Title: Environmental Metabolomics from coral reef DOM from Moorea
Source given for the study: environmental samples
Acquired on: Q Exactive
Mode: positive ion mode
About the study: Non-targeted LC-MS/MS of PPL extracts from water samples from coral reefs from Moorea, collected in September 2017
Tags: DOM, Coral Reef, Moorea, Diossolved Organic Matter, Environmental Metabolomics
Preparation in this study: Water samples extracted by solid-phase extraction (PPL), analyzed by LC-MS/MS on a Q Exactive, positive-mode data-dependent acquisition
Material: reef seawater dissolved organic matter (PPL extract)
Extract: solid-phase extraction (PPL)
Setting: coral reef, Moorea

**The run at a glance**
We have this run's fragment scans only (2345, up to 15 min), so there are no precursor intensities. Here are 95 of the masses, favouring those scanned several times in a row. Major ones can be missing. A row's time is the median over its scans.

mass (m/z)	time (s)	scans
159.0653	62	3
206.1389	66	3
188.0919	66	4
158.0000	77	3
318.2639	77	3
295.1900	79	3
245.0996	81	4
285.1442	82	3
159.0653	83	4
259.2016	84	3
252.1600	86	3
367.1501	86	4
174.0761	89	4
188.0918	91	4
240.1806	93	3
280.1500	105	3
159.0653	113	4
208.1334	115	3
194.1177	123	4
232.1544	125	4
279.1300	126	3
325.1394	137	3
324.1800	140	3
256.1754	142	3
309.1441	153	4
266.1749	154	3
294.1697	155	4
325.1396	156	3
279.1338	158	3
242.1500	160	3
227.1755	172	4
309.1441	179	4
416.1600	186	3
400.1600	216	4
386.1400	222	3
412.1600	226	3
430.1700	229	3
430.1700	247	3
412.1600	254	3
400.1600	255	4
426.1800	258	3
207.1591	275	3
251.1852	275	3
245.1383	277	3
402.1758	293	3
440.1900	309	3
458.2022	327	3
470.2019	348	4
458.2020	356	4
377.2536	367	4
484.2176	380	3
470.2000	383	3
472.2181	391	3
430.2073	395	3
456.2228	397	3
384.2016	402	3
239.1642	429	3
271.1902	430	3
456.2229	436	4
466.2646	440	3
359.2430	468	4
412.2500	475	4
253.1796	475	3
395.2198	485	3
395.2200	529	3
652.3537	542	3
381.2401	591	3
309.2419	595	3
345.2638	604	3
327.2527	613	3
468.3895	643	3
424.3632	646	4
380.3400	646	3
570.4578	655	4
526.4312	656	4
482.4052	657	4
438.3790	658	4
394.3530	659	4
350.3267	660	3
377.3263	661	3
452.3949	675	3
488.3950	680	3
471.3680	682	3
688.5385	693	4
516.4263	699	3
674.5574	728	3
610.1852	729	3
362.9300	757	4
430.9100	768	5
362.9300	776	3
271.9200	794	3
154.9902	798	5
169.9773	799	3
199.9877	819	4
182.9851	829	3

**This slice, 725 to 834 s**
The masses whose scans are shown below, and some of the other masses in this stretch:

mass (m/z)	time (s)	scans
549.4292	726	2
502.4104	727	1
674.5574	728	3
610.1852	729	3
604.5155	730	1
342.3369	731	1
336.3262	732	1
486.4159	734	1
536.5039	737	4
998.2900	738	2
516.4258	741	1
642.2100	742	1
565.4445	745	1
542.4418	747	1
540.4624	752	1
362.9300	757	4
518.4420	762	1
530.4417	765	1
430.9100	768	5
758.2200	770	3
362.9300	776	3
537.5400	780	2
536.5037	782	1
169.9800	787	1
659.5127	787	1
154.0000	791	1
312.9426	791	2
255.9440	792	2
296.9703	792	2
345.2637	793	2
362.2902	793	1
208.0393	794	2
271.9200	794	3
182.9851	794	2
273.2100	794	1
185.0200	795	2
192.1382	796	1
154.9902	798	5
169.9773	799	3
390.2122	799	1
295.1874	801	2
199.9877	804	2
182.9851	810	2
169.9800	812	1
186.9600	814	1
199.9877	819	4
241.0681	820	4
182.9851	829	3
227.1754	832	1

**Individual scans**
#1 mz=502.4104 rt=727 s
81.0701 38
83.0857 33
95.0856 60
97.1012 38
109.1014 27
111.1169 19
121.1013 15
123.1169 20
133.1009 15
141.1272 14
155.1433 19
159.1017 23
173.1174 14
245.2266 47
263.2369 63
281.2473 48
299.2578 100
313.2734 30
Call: The ion is C28H56NO6+. (p = 0.95).
Annotated peaks:
- m/z 81.0701 C6H9+
- m/z 83.0857 C6H11+
- m/z 95.0856 C7H11+
- m/z 97.1012 C7H13+
- m/z 109.1014 C8H13+
- m/z 111.1169 C8H15+
- m/z 121.1013 C9H13+
- m/z 123.1169 C9H15+
- m/z 133.1009 C10H13+
- m/z 141.1272 C9H17O+
- m/z 155.1433 C10H19O+
- m/z 159.1017 C8H15O3+
- m/z 173.1174 C9H17O3+
- m/z 245.2266 C18H29+
- m/z 263.2369 C18H31O+
- m/z 281.2473 C18H33O2+
- m/z 299.2578 C18H35O3+
- m/z 313.2734 C19H37O3+

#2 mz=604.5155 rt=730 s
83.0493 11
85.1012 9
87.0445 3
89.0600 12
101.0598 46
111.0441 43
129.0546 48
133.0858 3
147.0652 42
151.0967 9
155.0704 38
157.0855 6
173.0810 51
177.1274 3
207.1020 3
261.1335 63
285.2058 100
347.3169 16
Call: Ranked ion formulas (unconfirmed): C34H70NO7+, score 0.89. Top candidate: [M+NH4]+ of C34H66O7. Assuming C34H70NO7+: assigned product ions: 347.3169 C20H43O4+, 285.2058 C16H29O4+, 261.1335 C12H21O6+, 173.0810 C8H13O4+, 157.0855 C8H13O3+, 155.0704 C8H11O3+, 151.0967 C6H15O4+, 147.0652 C6H11O4+, 129.0546 C6H9O3+, 111.0441 C6H7O2+, 101.0598 C5H9O2+, 85.1012 C6H13+, 83.0493 C5H7O+.

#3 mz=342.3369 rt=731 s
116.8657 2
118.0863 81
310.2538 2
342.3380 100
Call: The ion is C21H44NO2+. (p = 0.99).
Annotated peaks:
- m/z 118.0863 C5H12NO2+
- m/z 342.3380 C21H44NO2+ (precursor)

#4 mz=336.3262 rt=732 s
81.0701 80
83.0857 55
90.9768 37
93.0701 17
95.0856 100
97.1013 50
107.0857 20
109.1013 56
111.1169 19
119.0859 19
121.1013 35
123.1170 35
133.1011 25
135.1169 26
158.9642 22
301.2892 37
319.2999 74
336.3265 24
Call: C22H42NO+; most likely C22H41NO as [M+H]+. No structure assigned. (p = 0.95).
Annotated peaks:
- m/z 81.0701 C6H9+
- m/z 83.0857 C6H11+
- m/z 93.0701 C7H9+
- m/z 95.0856 C7H11+
- m/z 97.1013 C7H13+
- m/z 107.0857 C8H11+
- m/z 109.1013 C8H13+
- m/z 111.1169 C8H15+
- m/z 119.0859 C9H11+
- m/z 121.1013 C9H13+
- m/z 123.1170 C9H15+
- m/z 133.1011 C10H13+
- m/z 135.1169 C10H15+
- m/z 301.2892 C22H37+ loss of H2O + NH3
- m/z 319.2999 C22H39O+ loss of NH3
- m/z 336.3265 C22H42NO+ (precursor)

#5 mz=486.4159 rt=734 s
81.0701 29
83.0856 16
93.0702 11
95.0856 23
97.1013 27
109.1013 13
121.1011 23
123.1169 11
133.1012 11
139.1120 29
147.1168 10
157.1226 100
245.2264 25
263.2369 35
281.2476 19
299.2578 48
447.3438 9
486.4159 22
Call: Best ion formula, uncertain: C28H56NO5+. (p = 0.88).
Annotated peaks:
- m/z 81.0701 C6H9+
- m/z 83.0856 C6H11+
- m/z 93.0702 C7H9+
- m/z 95.0856 C7H11+
- m/z 97.1013 C7H13+
- m/z 109.1013 C8H13+
- m/z 121.1011 C9H13+
- m/z 123.1169 C9H15+
- m/z 133.1012 C10H13+
- m/z 139.1120 C9H15O+
- m/z 147.1168 C11H15+
- m/z 157.1226 C9H17O2+
- m/z 245.2264 C18H29+
- m/z 263.2369 C18H31O+
- m/z 281.2476 C18H33O2+
- m/z 299.2578 C18H35O3+
- m/z 486.4159 C28H56NO5+ (precursor)

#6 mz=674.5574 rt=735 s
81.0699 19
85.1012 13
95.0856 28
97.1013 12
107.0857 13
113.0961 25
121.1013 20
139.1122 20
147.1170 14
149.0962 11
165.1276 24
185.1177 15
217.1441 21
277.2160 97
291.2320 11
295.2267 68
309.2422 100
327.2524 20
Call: C38H76NO8+; most likely C38H72O8 as [M+NH4]+. No structure assigned. (p = 0.97).
Annotated peaks:
- m/z 81.0699 C6H9+
- m/z 85.1012 C6H13+
- m/z 95.0856 C7H11+
- m/z 97.1013 C7H13+
- m/z 107.0857 C8H11+
- m/z 113.0961 C7H13O+
- m/z 121.1013 C9H13+
- m/z 139.1122 C9H15O+
- m/z 147.1170 C11H15+
- m/z 149.0962 C10H13O+
- m/z 165.1276 C11H17O+
- m/z 185.1177 C10H17O3+
- m/z 217.1441 C11H21O4+
- m/z 277.2160 C18H29O2+
- m/z 291.2320 C19H31O2+
- m/z 295.2267 C18H31O3+
- m/z 309.2422 C19H33O3+
- m/z 327.2524 C19H35O4+

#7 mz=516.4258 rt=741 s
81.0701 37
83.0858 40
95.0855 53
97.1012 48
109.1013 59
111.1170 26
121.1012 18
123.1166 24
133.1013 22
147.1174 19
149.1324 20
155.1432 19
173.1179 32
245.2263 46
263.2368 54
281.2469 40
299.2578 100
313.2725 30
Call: C29H58NO6+; most likely C29H54O6 as [M+NH4]+. No structure assigned. (p = 0.97).
Annotated peaks:
- m/z 81.0701 C6H9+
- m/z 83.0858 C6H11+
- m/z 95.0855 C7H11+
- m/z 97.1012 C7H13+
- m/z 109.1013 C8H13+
- m/z 111.1170 C8H15+
- m/z 121.1012 C9H13+
- m/z 123.1166 C9H15+
- m/z 133.1013 C10H13+
- m/z 147.1174 C11H15+
- m/z 149.1324 C11H17+
- m/z 155.1432 C10H19O+
- m/z 173.1179 C9H17O3+
- m/z 245.2263 C18H29+
- m/z 263.2368 C18H31O+
- m/z 281.2469 C18H33O2+
- m/z 299.2578 C18H35O3+

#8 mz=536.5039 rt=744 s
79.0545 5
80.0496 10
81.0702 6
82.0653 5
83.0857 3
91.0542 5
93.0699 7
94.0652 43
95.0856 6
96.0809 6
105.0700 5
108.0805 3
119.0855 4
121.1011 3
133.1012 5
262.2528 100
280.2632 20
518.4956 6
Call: C34H66NO3+; most likely C34H65NO3 as [M+H]+. No structure assigned. (p = 0.99).
Annotated peaks:
- m/z 79.0545 C6H7+
- m/z 80.0496 C5H6N+
- m/z 81.0702 C6H9+
- m/z 82.0653 C5H8N+
- m/z 91.0542 C7H7+
- m/z 93.0699 C7H9+
- m/z 94.0652 C6H8N+
- m/z 95.0856 C7H11+
- m/z 96.0809 C6H10N+
- m/z 105.0700 C8H9+
- m/z 119.0855 C9H11+
- m/z 133.1012 C10H13+
- m/z 262.2528 C18H32N+
- m/z 280.2632 C18H34NO+

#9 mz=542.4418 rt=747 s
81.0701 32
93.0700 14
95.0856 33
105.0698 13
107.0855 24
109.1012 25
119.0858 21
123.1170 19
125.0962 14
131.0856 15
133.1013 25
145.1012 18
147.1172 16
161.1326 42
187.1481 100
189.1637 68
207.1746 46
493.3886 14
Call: C31H60NO6+; most likely C31H56O6 as [M+NH4]+. No structure assigned. (p = 0.82).
Annotated peaks:
- m/z 81.0701 C6H9+
- m/z 93.0700 C7H9+
- m/z 95.0856 C7H11+
- m/z 105.0698 C8H9+
- m/z 107.0855 C8H11+
- m/z 109.1012 C8H13+
- m/z 119.0858 C9H11+
- m/z 123.1170 C9H15+
- m/z 125.0962 C8H13O+
- m/z 131.0856 C10H11+
- m/z 133.1013 C10H13+
- m/z 145.1012 C11H13+
- m/z 147.1172 C11H15+
- m/z 161.1326 C12H17+
- m/z 187.1481 C14H19+
- m/z 189.1637 C14H21+
- m/z 207.1746 C14H23O+
- m/z 493.3886 C30H53O5+

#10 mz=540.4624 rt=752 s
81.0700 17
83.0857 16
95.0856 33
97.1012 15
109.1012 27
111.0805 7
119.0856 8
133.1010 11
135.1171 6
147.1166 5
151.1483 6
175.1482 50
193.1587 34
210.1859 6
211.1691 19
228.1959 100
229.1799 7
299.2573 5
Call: Best ion formula, uncertain: C32H62NO5+. (p = 0.76).
Annotated peaks:
- m/z 81.0700 C6H9+
- m/z 83.0857 C6H11+
- m/z 95.0856 C7H11+
- m/z 97.1012 C7H13+
- m/z 109.1012 C8H13+
- m/z 111.0805 C7H11O+
- m/z 119.0856 C9H11+
- m/z 133.1010 C10H13+
- m/z 135.1171 C10H15+
- m/z 147.1166 C11H15+
- m/z 151.1483 C11H19+
- m/z 175.1482 C13H19+
- m/z 193.1587 C13H21O+
- m/z 210.1859 C13H24NO+
- m/z 211.1691 C13H23O2+
- m/z 228.1959 C13H26NO2+
- m/z 229.1799 C13H25O3+
- m/z 299.2573 C18H35O3+

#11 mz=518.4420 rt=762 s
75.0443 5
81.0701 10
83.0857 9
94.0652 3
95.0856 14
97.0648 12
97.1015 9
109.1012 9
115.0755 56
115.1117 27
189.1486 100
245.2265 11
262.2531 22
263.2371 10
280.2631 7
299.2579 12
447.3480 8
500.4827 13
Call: The ion is C29H60NO6+. (p = 0.99). Class: Fatty Acyls.
Annotated peaks:
- m/z 75.0443 C3H7O2+
- m/z 81.0701 C6H9+
- m/z 83.0857 C6H11+
- m/z 95.0856 C7H11+
- m/z 97.0648 C6H9O+
- m/z 97.1015 C7H13+
- m/z 109.1012 C8H13+
- m/z 115.0755 C6H11O2+
- m/z 115.1117 C7H15O+
- m/z 189.1486 C10H21O3+
- m/z 245.2265 C18H29+
- m/z 262.2531 C18H32N+
- m/z 263.2371 C18H31O+
- m/z 280.2631 C18H34NO+
- m/z 299.2579 C18H35O3+

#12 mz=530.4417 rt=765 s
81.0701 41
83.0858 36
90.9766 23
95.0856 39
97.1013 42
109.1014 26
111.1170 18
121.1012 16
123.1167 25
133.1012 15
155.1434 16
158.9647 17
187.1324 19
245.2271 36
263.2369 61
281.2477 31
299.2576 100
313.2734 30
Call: C30H60NO6+; most likely C30H56O6 as [M+NH4]+. No structure assigned. (p = 0.91).
Annotated peaks:
- m/z 81.0701 C6H9+
- m/z 83.0858 C6H11+
- m/z 95.0856 C7H11+
- m/z 97.1013 C7H13+
- m/z 109.1014 C8H13+
- m/z 111.1170 C8H15+
- m/z 121.1012 C9H13+
- m/z 123.1167 C9H15+
- m/z 133.1012 C10H13+
- m/z 155.1434 C10H19O+
- m/z 187.1324 C10H19O3+
- m/z 245.2271 C18H29+
- m/z 263.2369 C18H31O+
- m/z 281.2477 C18H33O2+
- m/z 299.2576 C18H35O3+
- m/z 313.2734 C19H37O3+

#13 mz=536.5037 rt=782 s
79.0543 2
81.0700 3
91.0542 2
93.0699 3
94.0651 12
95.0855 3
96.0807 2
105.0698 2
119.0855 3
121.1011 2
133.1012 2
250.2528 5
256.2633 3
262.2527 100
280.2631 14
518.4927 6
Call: C34H66NO3+; most likely C34H65NO3 as [M+H]+. No structure assigned. (p = 0.99).
Annotated peaks:
- m/z 94.0651 C6H8N+
- m/z 250.2528 C17H32N+
- m/z 262.2527 C18H32N+
- m/z 280.2631 C18H34NO+
- m/z 518.4927 C34H64NO2+ loss of H2O

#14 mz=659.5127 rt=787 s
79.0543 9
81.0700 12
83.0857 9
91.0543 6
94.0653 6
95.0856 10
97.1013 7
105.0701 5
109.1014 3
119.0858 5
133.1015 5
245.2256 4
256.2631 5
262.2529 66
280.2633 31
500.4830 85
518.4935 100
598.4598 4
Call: C36H72N2O6P+; most likely C36H71N2O6P as [M+H]+. No structure assigned. (p = 1.00). Class: Organic phosphoric acids and derivatives.
Annotated peaks:
- m/z 79.0543 C6H7+
- m/z 81.0700 C6H9+
- m/z 83.0857 C6H11+
- m/z 91.0543 C7H7+
- m/z 94.0653 C6H8N+
- m/z 95.0856 C7H11+
- m/z 97.1013 C7H13+
- m/z 105.0701 C8H9+
- m/z 119.0858 C9H11+
- m/z 133.1015 C10H13+
- m/z 245.2256 C18H29+
- m/z 256.2631 C16H34NO+
- m/z 262.2529 C18H32N+
- m/z 280.2633 C18H34NO+
- m/z 500.4830 C34H62NO+
- m/z 518.4935 C34H64NO2+
- m/z 598.4598 C34H65NO5P+ loss of C2H7NO

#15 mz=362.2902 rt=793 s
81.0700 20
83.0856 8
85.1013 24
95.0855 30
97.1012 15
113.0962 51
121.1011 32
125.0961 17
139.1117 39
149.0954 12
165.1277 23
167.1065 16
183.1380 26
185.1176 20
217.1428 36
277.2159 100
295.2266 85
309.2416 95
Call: A weak lead: FA 18:1;O3 methyl ester, C19H36O5, [M+NH4]+. (p = 0.56).
Annotated peaks:
- m/z 81.0700 C6H9+
- m/z 83.0856 C6H11+
- m/z 85.1013 C6H13+
- m/z 95.0855 C7H11+
- m/z 97.1012 C7H13+
- m/z 113.0962 C7H13O+
- m/z 121.1011 C9H13+
- m/z 125.0961 C8H13O+
- m/z 139.1117 C9H15O+
- m/z 149.0954 C10H13O+
- m/z 165.1277 C11H17O+
- m/z 167.1065 C10H15O2+
- m/z 183.1380 C11H19O2+
- m/z 185.1176 C10H17O3+
- m/z 217.1428 C11H21O4+
- m/z 277.2159 C18H29O2+
- m/z 295.2266 C18H31O3+
- m/z 309.2416 C19H33O3+ loss of 2 H2O + NH3

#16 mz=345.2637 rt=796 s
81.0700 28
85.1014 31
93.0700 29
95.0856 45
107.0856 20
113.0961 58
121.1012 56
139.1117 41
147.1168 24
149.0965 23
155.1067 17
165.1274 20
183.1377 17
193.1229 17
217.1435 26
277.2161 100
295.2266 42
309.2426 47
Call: Comes out with scan 15, and the two masses fit one molecule, C19H36O5, as [M+NH4]+ there and [M+H]+ here. A weak lead: FA 18:1;O3 methyl ester, C19H36O5, [M+H]+. (p = 0.54).
Annotated peaks:
- m/z 81.0700 C6H9+
- m/z 85.1014 C6H13+
- m/z 93.0700 C7H9+
- m/z 95.0856 C7H11+
- m/z 107.0856 C8H11+
- m/z 113.0961 C7H13O+
- m/z 121.1012 C9H13+
- m/z 139.1117 C9H15O+
- m/z 147.1168 C11H15+
- m/z 149.0965 C10H13O+
- m/z 155.1067 C9H15O2+
- m/z 165.1274 C11H17O+
- m/z 183.1377 C11H19O2+
- m/z 217.1435 C11H21O4+
- m/z 277.2161 C18H29O2+
- m/z 295.2266 C18H31O3+
- m/z 309.2426 C19H33O3+ loss of 2 H2O

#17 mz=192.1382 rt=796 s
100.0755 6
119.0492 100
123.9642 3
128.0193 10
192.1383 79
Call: The ion is C12H18NO+. (p = 1.00). Class: Benzene and substituted derivatives.
Annotated peaks:
- m/z 100.0755 C5H10NO+ loss of C7H8
- m/z 119.0492 C8H7O+ loss of C4H11N
- m/z 192.1383 C12H18NO+ (precursor)

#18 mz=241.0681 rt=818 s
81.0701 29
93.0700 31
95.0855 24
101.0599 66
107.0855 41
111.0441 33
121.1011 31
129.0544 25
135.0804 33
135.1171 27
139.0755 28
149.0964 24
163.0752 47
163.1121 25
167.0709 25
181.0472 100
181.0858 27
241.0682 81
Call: C9H14NaO6+; most likely C9H14O6 as [M+Na]+. No structure assigned. (p = 0.98).
Annotated peaks:
- m/z 81.0701 C6H9+
- m/z 93.0700 C7H9+
- m/z 95.0855 C7H11+
- m/z 101.0599 C5H9O2+
- m/z 111.0441 C6H7O2+
- m/z 129.0544 C6H9O3+
- m/z 139.0755 C8H11O2+
- m/z 167.0709 C9H11O3+
- m/z 181.0472 C7H10NaO4+ loss of C2H4O2
- m/z 241.0682 C9H14NaO6+ (precursor)
Chance of each structure for C9H14O6 [M+Na]+:
- 16% triacetin, CC(=O)OCC(COC(C)=O)OC(C)=O
- 84% other

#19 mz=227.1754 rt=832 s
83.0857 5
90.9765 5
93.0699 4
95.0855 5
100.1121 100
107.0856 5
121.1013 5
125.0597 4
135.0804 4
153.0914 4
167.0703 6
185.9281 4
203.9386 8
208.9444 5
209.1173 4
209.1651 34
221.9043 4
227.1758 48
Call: The ion is C12H23N2O2+. (p = 1.00).
Annotated peaks:
- m/z 83.0857 C6H11+
- m/z 93.0699 C7H9+
- m/z 95.0855 C7H11+
- m/z 100.1121 C6H14N+
- m/z 107.0856 C8H11+
- m/z 121.1013 C9H13+
- m/z 209.1651 C12H21N2O+ loss of H2O
- m/z 227.1758 C12H23N2O2+ (precursor)

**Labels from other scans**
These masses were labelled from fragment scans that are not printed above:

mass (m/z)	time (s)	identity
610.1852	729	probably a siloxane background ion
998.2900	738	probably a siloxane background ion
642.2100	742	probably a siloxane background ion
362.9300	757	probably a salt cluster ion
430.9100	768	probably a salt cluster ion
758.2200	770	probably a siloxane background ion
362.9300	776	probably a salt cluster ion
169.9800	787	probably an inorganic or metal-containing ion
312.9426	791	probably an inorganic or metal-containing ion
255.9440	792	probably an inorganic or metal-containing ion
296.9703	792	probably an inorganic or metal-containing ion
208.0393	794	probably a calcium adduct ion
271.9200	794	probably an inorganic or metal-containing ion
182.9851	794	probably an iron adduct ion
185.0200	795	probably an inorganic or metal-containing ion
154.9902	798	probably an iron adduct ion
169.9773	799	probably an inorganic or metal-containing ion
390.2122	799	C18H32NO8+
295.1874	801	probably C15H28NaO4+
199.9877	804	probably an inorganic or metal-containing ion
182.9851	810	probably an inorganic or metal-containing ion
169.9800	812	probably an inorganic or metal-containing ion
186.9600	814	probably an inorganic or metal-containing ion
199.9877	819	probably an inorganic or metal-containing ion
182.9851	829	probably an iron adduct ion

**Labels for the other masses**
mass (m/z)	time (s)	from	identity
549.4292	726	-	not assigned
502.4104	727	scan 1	C28H56NO6+
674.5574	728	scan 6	probably C38H72O8 [M+NH4]+
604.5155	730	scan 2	not assigned
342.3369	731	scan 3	C21H44NO2+
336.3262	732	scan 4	probably C22H41NO [M+H]+
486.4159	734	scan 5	tentatively C28H56NO5+
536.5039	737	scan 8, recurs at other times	probably C34H65NO3 [M+H]+ (perhaps background, or a peak's tail)
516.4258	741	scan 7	probably C29H54O6 [M+NH4]+
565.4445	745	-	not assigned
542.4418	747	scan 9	probably C31H56O6 [M+NH4]+
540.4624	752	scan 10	tentatively C32H62NO5+
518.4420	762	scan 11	C29H60NO6+
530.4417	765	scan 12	probably C30H56O6 [M+NH4]+
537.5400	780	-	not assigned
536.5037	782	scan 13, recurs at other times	probably C34H65NO3 [M+H]+ (perhaps background, or a peak's tail)
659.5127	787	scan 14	probably C36H71N2O6P [M+H]+
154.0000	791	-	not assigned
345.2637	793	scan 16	tentatively FA 18:1;O3 methyl ester, C19H36O5 [M+H]+
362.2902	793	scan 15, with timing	probably [M+NH4]+ of the molecule that gives 345.2637 (tentatively FA 18:1;O3 methyl ester)
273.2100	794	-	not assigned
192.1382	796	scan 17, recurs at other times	C12H18NO+ (perhaps background, or a peak's tail)
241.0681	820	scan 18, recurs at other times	probably C9H14O6 [M+Na]+ (perhaps background, or a peak's tail)
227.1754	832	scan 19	C12H23N2O2+

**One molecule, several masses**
- At 793 s, 2 masses probably come from one molecule, tentatively FA 18:1;O3 methyl ester (C19H36O5): 345.2637 [M+H]+ and 362.2902 [M+NH4]+.